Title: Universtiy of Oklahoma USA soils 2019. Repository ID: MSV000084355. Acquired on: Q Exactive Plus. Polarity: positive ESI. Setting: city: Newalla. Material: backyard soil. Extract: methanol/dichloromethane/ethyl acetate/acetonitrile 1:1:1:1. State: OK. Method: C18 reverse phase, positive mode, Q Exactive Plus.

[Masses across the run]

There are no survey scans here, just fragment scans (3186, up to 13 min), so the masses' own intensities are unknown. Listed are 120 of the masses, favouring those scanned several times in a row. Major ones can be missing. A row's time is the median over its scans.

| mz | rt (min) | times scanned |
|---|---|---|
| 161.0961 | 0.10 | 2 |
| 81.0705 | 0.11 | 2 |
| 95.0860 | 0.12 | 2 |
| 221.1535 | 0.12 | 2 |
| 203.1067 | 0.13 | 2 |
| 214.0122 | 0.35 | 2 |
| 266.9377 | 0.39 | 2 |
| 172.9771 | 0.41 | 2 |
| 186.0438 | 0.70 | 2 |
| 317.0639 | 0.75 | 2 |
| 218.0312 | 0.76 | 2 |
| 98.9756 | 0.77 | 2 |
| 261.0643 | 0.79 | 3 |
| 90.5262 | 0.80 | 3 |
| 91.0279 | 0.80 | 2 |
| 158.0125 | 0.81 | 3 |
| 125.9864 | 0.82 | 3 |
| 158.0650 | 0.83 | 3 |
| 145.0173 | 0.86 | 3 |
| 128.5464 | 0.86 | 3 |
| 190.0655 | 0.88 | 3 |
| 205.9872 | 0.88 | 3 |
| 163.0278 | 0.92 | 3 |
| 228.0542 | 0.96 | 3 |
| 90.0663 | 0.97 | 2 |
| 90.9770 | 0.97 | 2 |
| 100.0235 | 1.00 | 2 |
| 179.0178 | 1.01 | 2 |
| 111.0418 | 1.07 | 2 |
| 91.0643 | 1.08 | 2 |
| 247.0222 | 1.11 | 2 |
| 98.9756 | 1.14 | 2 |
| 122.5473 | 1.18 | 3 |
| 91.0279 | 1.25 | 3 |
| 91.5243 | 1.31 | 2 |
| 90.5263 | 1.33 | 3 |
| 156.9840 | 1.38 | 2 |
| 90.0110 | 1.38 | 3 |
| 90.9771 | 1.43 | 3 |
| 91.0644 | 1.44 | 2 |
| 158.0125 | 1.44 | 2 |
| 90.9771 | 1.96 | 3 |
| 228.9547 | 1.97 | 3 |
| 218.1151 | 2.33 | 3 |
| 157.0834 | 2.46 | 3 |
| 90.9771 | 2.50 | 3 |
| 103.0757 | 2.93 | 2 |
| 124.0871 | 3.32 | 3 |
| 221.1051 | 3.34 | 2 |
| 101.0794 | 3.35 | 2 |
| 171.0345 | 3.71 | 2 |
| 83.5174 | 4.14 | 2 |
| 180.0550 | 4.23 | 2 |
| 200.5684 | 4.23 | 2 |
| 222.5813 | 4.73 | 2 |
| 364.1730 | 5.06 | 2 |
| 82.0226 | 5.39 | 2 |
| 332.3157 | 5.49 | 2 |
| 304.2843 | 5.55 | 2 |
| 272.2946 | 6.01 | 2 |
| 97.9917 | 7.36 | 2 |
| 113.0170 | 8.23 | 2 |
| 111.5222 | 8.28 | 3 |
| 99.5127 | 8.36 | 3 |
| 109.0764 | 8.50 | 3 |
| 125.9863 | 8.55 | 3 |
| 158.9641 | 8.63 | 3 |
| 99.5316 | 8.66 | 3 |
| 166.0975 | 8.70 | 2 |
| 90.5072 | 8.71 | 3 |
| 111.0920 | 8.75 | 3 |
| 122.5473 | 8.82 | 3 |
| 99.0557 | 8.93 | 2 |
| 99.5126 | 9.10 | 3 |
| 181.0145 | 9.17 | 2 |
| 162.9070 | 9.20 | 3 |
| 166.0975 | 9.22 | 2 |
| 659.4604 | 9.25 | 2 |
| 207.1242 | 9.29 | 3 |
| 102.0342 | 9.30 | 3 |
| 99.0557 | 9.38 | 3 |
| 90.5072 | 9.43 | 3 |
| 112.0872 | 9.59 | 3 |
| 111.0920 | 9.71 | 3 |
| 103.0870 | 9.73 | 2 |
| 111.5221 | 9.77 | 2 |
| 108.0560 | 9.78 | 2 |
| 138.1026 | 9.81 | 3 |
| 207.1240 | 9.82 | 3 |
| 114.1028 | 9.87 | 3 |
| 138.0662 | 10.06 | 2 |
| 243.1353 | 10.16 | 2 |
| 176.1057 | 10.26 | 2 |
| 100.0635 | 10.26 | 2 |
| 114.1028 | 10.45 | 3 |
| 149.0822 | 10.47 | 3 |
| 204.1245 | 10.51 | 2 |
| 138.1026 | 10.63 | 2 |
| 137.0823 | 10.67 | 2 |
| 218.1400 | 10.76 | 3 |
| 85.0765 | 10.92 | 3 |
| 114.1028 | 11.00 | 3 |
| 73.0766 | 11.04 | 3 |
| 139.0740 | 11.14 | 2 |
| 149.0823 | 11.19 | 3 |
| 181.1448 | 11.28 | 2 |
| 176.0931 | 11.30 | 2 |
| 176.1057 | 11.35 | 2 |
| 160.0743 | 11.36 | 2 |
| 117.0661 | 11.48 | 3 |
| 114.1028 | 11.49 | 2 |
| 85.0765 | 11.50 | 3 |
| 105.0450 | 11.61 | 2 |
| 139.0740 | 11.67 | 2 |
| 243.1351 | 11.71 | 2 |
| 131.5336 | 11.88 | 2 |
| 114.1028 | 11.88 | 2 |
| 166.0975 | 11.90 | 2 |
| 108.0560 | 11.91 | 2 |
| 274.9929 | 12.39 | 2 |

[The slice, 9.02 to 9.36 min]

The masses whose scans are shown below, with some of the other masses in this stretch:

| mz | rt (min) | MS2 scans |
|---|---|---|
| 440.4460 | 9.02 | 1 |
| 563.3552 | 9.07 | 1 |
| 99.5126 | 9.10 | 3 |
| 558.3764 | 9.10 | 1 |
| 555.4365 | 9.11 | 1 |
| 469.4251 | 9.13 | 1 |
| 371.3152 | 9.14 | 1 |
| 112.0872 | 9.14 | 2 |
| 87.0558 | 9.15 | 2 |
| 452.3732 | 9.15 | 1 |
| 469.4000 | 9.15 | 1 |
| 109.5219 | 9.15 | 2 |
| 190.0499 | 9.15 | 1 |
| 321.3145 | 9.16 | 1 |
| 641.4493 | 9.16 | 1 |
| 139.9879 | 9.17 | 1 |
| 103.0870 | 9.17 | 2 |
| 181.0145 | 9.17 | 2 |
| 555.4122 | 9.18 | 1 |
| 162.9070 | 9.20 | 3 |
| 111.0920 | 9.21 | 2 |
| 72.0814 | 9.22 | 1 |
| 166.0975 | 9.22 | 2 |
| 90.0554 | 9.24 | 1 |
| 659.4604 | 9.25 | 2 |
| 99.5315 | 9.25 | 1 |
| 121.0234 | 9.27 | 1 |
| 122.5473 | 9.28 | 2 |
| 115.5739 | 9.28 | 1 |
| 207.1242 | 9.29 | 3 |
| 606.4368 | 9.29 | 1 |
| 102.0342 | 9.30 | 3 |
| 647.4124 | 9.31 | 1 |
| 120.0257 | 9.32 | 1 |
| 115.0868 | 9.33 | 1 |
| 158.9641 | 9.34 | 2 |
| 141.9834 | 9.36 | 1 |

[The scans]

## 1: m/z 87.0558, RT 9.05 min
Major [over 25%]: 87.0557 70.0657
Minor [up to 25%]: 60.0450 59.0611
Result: Ion formula probably C3H7N2O+. The call may need more than this one scan.

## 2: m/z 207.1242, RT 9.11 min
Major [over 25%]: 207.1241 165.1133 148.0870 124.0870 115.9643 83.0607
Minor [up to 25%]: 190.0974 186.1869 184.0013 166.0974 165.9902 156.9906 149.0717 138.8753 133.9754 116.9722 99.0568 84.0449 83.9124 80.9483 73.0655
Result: The ion is C10H15N4O+.
Peak formulas, by exact mass: 207.1241: C10H15N4O+ (precursor); 190.0974: C10H12N3O+; 166.0974: C8H12N3O+; 165.1133: C8H13N4+; 149.0717: C8H9N2O+; 148.0870: C8H10N3+; 124.0870: C6H10N3+; 84.0449: C4H6NO+; 83.0607: C4H7N2+; 73.0655: C4H9O+

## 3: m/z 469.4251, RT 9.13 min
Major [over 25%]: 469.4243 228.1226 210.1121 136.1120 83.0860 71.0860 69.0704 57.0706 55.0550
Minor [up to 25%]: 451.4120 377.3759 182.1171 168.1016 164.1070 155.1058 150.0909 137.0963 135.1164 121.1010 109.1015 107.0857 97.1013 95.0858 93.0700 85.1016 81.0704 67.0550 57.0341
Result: Ion formula probably C29H57O4+.
Peak formulas, by exact mass: 469.4243: C29H57O4+ (precursor); 137.0963: C9H13O+; 135.1164: C10H15+; 121.1010: C9H13+; 109.1015: C8H13+; 107.0857: C8H11+; 97.1013: C7H13+; 95.0858: C7H11+; 93.0700: C7H9+; 85.1016: C6H13+; 83.0860: C6H11+; 81.0704: C6H9+; 71.0860: C5H11+; 69.0704: C5H9+; 67.0550: C5H7+; 57.0706: C4H9+; 57.0341: C3H5O+; 55.0550: C4H7+

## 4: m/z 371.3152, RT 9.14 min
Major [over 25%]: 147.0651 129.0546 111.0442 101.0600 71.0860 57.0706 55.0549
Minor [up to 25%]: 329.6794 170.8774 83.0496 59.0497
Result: Di(2-ethylhexyl) adipate, C22H42O4, [M+H]+, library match (level 2). SMILES CCCCC(CC)COC(=O)CCCCC(=O)OCC(CC)CCCC Isomers are not excluded.
Peak formulas, by exact mass: 147.0651: C6H11O4+; 129.0546: C6H9O3+; 111.0442: C6H7O2+; 101.0600: C5H9O2+; 83.0496: C5H7O+; 71.0860: C5H11+; 57.0706: C4H9+; 55.0549: C4H7+

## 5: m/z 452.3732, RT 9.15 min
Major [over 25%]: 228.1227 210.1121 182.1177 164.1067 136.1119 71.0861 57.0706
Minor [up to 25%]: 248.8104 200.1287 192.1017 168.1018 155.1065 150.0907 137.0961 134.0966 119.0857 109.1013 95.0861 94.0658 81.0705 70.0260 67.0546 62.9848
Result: Ion formula probably C27H50NO4+.
Peak formulas, by exact mass: 228.1227: C11H18NO4+; 210.1121: C11H16NO3+; 200.1287: C10H18NO3+; 192.1017: C11H14NO2+; 182.1177: C10H16NO2+; 168.1018: C9H14NO2+; 164.1067: C10H14NO+; 155.1065: C9H15O2+; 150.0907: C9H12NO+; 137.0961: C9H13O+; 136.1119: C9H14N+; 134.0966: C9H12N+; 119.0857: C9H11+; 109.1013: C8H13+; 95.0861: C7H11+; 71.0861: C5H11+; 57.0706: C4H9+

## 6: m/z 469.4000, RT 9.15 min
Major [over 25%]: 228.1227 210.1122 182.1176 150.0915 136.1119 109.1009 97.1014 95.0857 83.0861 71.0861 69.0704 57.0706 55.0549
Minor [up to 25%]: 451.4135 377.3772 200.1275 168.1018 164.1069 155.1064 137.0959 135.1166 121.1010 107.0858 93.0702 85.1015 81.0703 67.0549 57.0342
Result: Ion formula probably C27H53N2O4+.
Peak formulas, by exact mass: 377.3772: C26H49O+; 228.1227: C11H18NO4+; 210.1122: C11H16NO3+; 200.1275: C10H18NO3+; 182.1176: C10H16NO2+; 168.1018: C9H14NO2+; 164.1069: C10H14NO+; 155.1064: C9H15O2+; 150.0915: C9H12NO+; 137.0959: C9H13O+; 136.1119: C9H14N+; 135.1166: C10H15+; 121.1010: C9H13+; 109.1009: C8H13+; 107.0858: C8H11+; 97.1014: C7H13+; 95.0857: C7H11+; 93.0702: C7H9+; 85.1015: C6H13+; 83.0861: C6H11+; 81.0703: C6H9+; 71.0861: C5H11+; 69.0704: C5H9+; 67.0549: C5H7+; 57.0706: C4H9+; 57.0342: C3H5O+; 55.0549: C4H7+

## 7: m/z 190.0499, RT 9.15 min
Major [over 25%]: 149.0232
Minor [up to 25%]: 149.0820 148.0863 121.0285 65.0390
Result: The ion is C10H8NO3+.
Peak formulas, by exact mass: 149.0232: C8H5O3+; 121.0285: C7H5O2+; 65.0390: C5H5+

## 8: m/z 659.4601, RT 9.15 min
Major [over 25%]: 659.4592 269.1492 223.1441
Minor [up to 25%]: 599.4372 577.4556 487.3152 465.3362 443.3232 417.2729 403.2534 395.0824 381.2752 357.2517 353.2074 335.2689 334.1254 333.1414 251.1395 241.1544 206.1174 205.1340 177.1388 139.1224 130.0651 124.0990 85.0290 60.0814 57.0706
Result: Ion formula probably C36H64N2NaO7+.
Peak formulas, by exact mass: 659.4592: C36H64N2NaO7+ (precursor); 599.4372: C34H60N2NaO5+; 487.3152: C26H44N2NaO5+; 465.3362: C29H46NaO3+; 443.3232: C25H44N2NaO3+; 357.2517: C20H34N2NaO2+; 251.1395: C13H19N2O3+; 241.1544: C12H21N2O3+; 223.1441: C12H19N2O2+; 206.1174: C12H16NO2+; 205.1340: C12H17N2O+; 177.1388: C11H17N2+; 139.1224: C8H15N2+; 130.0651: C9H8N+; 85.0290: C4H5O2+; 60.0814: C3H10N+; 57.0706: C4H9+

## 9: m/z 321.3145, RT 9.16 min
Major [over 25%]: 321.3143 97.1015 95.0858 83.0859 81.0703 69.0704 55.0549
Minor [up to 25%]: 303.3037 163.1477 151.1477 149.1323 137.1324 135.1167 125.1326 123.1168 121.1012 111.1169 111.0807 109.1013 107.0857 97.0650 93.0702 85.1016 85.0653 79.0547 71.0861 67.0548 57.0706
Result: Ion C22H41O+, likely [M+H-H2O]+ of C22H42O2; structure open.
Peak formulas, by exact mass: 321.3143: C22H41O+ (precursor); 303.3037: C22H39+; 163.1477: C12H19+; 151.1477: C11H19+; 149.1323: C11H17+; 137.1324: C10H17+; 135.1167: C10H15+; 125.1326: C9H17+; 123.1168: C9H15+; 121.1012: C9H13+; 111.1169: C8H15+; 111.0807: C7H11O+; 109.1013: C8H13+; 107.0857: C8H11+; 97.1015: C7H13+; 97.0650: C6H9O+; 95.0858: C7H11+; 93.0702: C7H9+; 85.1016: C6H13+; 83.0859: C6H11+; 81.0703: C6H9+; 79.0547: C6H7+; 71.0861: C5H11+; 69.0704: C5H9+; 67.0548: C5H7+; 57.0706: C4H9+; 55.0549: C4H7+

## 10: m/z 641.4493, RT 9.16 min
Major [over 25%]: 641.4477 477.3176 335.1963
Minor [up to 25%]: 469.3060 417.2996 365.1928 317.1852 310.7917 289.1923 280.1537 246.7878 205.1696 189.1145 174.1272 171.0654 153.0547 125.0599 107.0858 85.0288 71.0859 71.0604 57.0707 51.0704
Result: Fragments with one fitting formula: 85.0288 C4H5O2+, 71.0859 C5H11+, 57.0707 C4H9+. Formula: undetermined. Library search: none.

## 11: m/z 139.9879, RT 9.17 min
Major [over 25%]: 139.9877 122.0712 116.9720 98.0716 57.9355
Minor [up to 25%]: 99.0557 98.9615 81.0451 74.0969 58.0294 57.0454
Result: Formula: undetermined. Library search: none.

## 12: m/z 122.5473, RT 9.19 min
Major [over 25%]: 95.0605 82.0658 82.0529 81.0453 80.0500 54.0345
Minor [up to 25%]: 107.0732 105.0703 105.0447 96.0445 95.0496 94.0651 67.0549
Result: Formula: undetermined. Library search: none.

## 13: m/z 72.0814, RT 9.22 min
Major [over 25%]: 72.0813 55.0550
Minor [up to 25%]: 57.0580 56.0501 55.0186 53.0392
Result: Ion formula probably C4H10N+.
Peak formulas, by exact mass: 72.0813: C4H10N+ (precursor); 55.0550: C4H7+

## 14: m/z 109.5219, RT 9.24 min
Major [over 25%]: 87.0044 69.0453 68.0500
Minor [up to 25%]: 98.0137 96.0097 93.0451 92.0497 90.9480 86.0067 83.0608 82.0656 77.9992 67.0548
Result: Formula: undetermined. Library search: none.

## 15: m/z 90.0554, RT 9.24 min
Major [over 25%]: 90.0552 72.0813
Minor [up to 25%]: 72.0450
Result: The ion is C3H8NO2+. Much of the strong signal is not assigned to this ion.

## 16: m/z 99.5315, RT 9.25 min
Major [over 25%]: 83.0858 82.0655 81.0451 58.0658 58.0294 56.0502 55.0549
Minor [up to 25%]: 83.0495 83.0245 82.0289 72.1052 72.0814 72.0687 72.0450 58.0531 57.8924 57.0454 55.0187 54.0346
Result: Formula: undetermined. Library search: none.

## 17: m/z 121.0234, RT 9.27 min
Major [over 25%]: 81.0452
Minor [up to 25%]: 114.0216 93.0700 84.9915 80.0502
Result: Formula: undetermined. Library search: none.

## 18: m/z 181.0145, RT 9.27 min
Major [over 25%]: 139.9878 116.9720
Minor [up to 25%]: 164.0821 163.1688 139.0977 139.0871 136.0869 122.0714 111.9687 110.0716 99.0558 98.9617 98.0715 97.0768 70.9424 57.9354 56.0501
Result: Likely inorganic or metal-containing ion.

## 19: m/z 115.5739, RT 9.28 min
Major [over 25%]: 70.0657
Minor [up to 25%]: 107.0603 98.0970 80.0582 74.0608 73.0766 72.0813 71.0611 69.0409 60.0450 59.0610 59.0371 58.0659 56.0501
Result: Formula: undetermined. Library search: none.

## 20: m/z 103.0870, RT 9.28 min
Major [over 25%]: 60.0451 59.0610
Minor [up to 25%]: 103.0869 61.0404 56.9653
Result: Ion C4H11N2O+, likely [M+H]+ of C4H10N2O; structure open.
Possible structures for C4H10N2O [M+H]+ (probability): 2,5-dimethyl-1,3,4-oxadiazolidine, CC1NNC(C)O1 (0.09); 3,5-dimethyl-1,2,4-oxadiazolidine, CC1NOC(C)N1 (0.03); none of these (0.88)
Peak formulas, by exact mass: 103.0869: C4H11N2O+ (precursor); 60.0451: C2H6NO+; 59.0610: C2H7N2+

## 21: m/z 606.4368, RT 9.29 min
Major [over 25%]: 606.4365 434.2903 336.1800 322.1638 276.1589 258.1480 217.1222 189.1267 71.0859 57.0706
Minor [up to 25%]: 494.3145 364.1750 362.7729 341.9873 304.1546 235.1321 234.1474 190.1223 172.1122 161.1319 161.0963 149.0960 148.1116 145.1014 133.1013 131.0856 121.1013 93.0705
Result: Ranked ion formulas (unconfirmed): C35H60NO7+, score 0.62. Under C35H60NO7+: assigned product ions: 494.3145 C27H44NO7+, 434.2903 C25H40NO5+, 364.1750 C19H26NO6+, 336.1800 C18H26NO5+, 322.1638 C17H24NO5+, 304.1546 C17H22NO4+, 276.1589 C16H22NO3+, 258.1480 C16H20NO2+, 235.1321 C14H19O3+, 217.1222 C14H17O2+, 190.1223 C12H16NO+, 189.1267 C13H17O+, 172.1122 C12H14N+, 161.1319 C12H17+, 161.0963 C11H13O+, 149.0960 C10H13O+, 145.1014 C11H13+, 133.1013 C10H13+, 131.0856 C10H11+, 121.1013 C9H13+, 93.0705 C7H9+, 71.0859 C5H11+, 57.0706 C4H9+. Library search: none.

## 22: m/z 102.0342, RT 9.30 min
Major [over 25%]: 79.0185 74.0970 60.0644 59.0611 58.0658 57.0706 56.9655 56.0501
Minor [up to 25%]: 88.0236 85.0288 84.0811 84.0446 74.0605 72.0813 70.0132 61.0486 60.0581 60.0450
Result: Formula: undetermined. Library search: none.

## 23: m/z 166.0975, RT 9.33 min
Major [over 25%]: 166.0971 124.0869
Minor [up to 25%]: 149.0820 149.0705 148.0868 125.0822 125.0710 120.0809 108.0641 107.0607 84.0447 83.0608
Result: The ion is C8H12N3O+.
Peak formulas, by exact mass: 166.0971: C8H12N3O+ (precursor); 149.0705: C8H9N2O+; 148.0868: C8H10N3+; 125.0710: C6H9N2O+; 124.0869: C6H10N3+; 84.0447: C4H6NO+; 83.0608: C4H7N2+

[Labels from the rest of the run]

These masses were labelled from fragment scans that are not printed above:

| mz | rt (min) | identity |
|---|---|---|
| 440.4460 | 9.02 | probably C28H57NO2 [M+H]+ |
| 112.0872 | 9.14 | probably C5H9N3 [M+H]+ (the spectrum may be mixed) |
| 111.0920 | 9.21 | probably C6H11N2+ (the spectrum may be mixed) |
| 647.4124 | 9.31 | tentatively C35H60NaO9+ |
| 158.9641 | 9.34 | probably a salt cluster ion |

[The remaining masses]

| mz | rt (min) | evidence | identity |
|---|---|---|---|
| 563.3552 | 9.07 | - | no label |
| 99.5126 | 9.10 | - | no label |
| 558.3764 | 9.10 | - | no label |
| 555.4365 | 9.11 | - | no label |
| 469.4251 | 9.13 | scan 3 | tentatively C29H57O4+ |
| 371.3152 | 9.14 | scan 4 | putatively Di(2-ethylhexyl) adipate, C22H42O4 [M+H]+, usually a lab contaminant |
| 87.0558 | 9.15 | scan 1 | tentatively C3H7N2O+ |
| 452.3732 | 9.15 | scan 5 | tentatively C27H50NO4+ |
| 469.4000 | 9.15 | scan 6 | tentatively C27H53N2O4+ |
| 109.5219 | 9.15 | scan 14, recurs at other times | no label (perhaps background, or a peak's tail) |
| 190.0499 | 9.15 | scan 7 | C10H8NO3+ |
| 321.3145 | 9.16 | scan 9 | probably C22H42O2 [M+H-H2O]+ |
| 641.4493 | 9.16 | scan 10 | no label |
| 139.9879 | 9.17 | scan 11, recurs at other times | no label (perhaps background, or a peak's tail) |
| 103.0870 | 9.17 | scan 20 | probably C4H10N2O [M+H]+ |
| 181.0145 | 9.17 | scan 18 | probably an inorganic or metal-containing ion |
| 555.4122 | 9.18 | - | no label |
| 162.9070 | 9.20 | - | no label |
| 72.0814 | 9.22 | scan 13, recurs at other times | tentatively C4H10N+ (perhaps background, or a peak's tail) |
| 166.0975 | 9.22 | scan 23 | C8H12N3O+ |
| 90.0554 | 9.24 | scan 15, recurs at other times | probably C3H8NO2+ (the spectrum may be mixed) (perhaps background, or a peak's tail) |
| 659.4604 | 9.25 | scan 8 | tentatively C36H64N2NaO7+ |
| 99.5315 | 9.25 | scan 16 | no label |
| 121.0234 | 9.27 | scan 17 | no label |
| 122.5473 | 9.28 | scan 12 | no label |
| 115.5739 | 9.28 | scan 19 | no label |
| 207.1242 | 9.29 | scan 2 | C10H15N4O+ |
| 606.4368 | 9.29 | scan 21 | no label |
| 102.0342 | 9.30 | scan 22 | no label |
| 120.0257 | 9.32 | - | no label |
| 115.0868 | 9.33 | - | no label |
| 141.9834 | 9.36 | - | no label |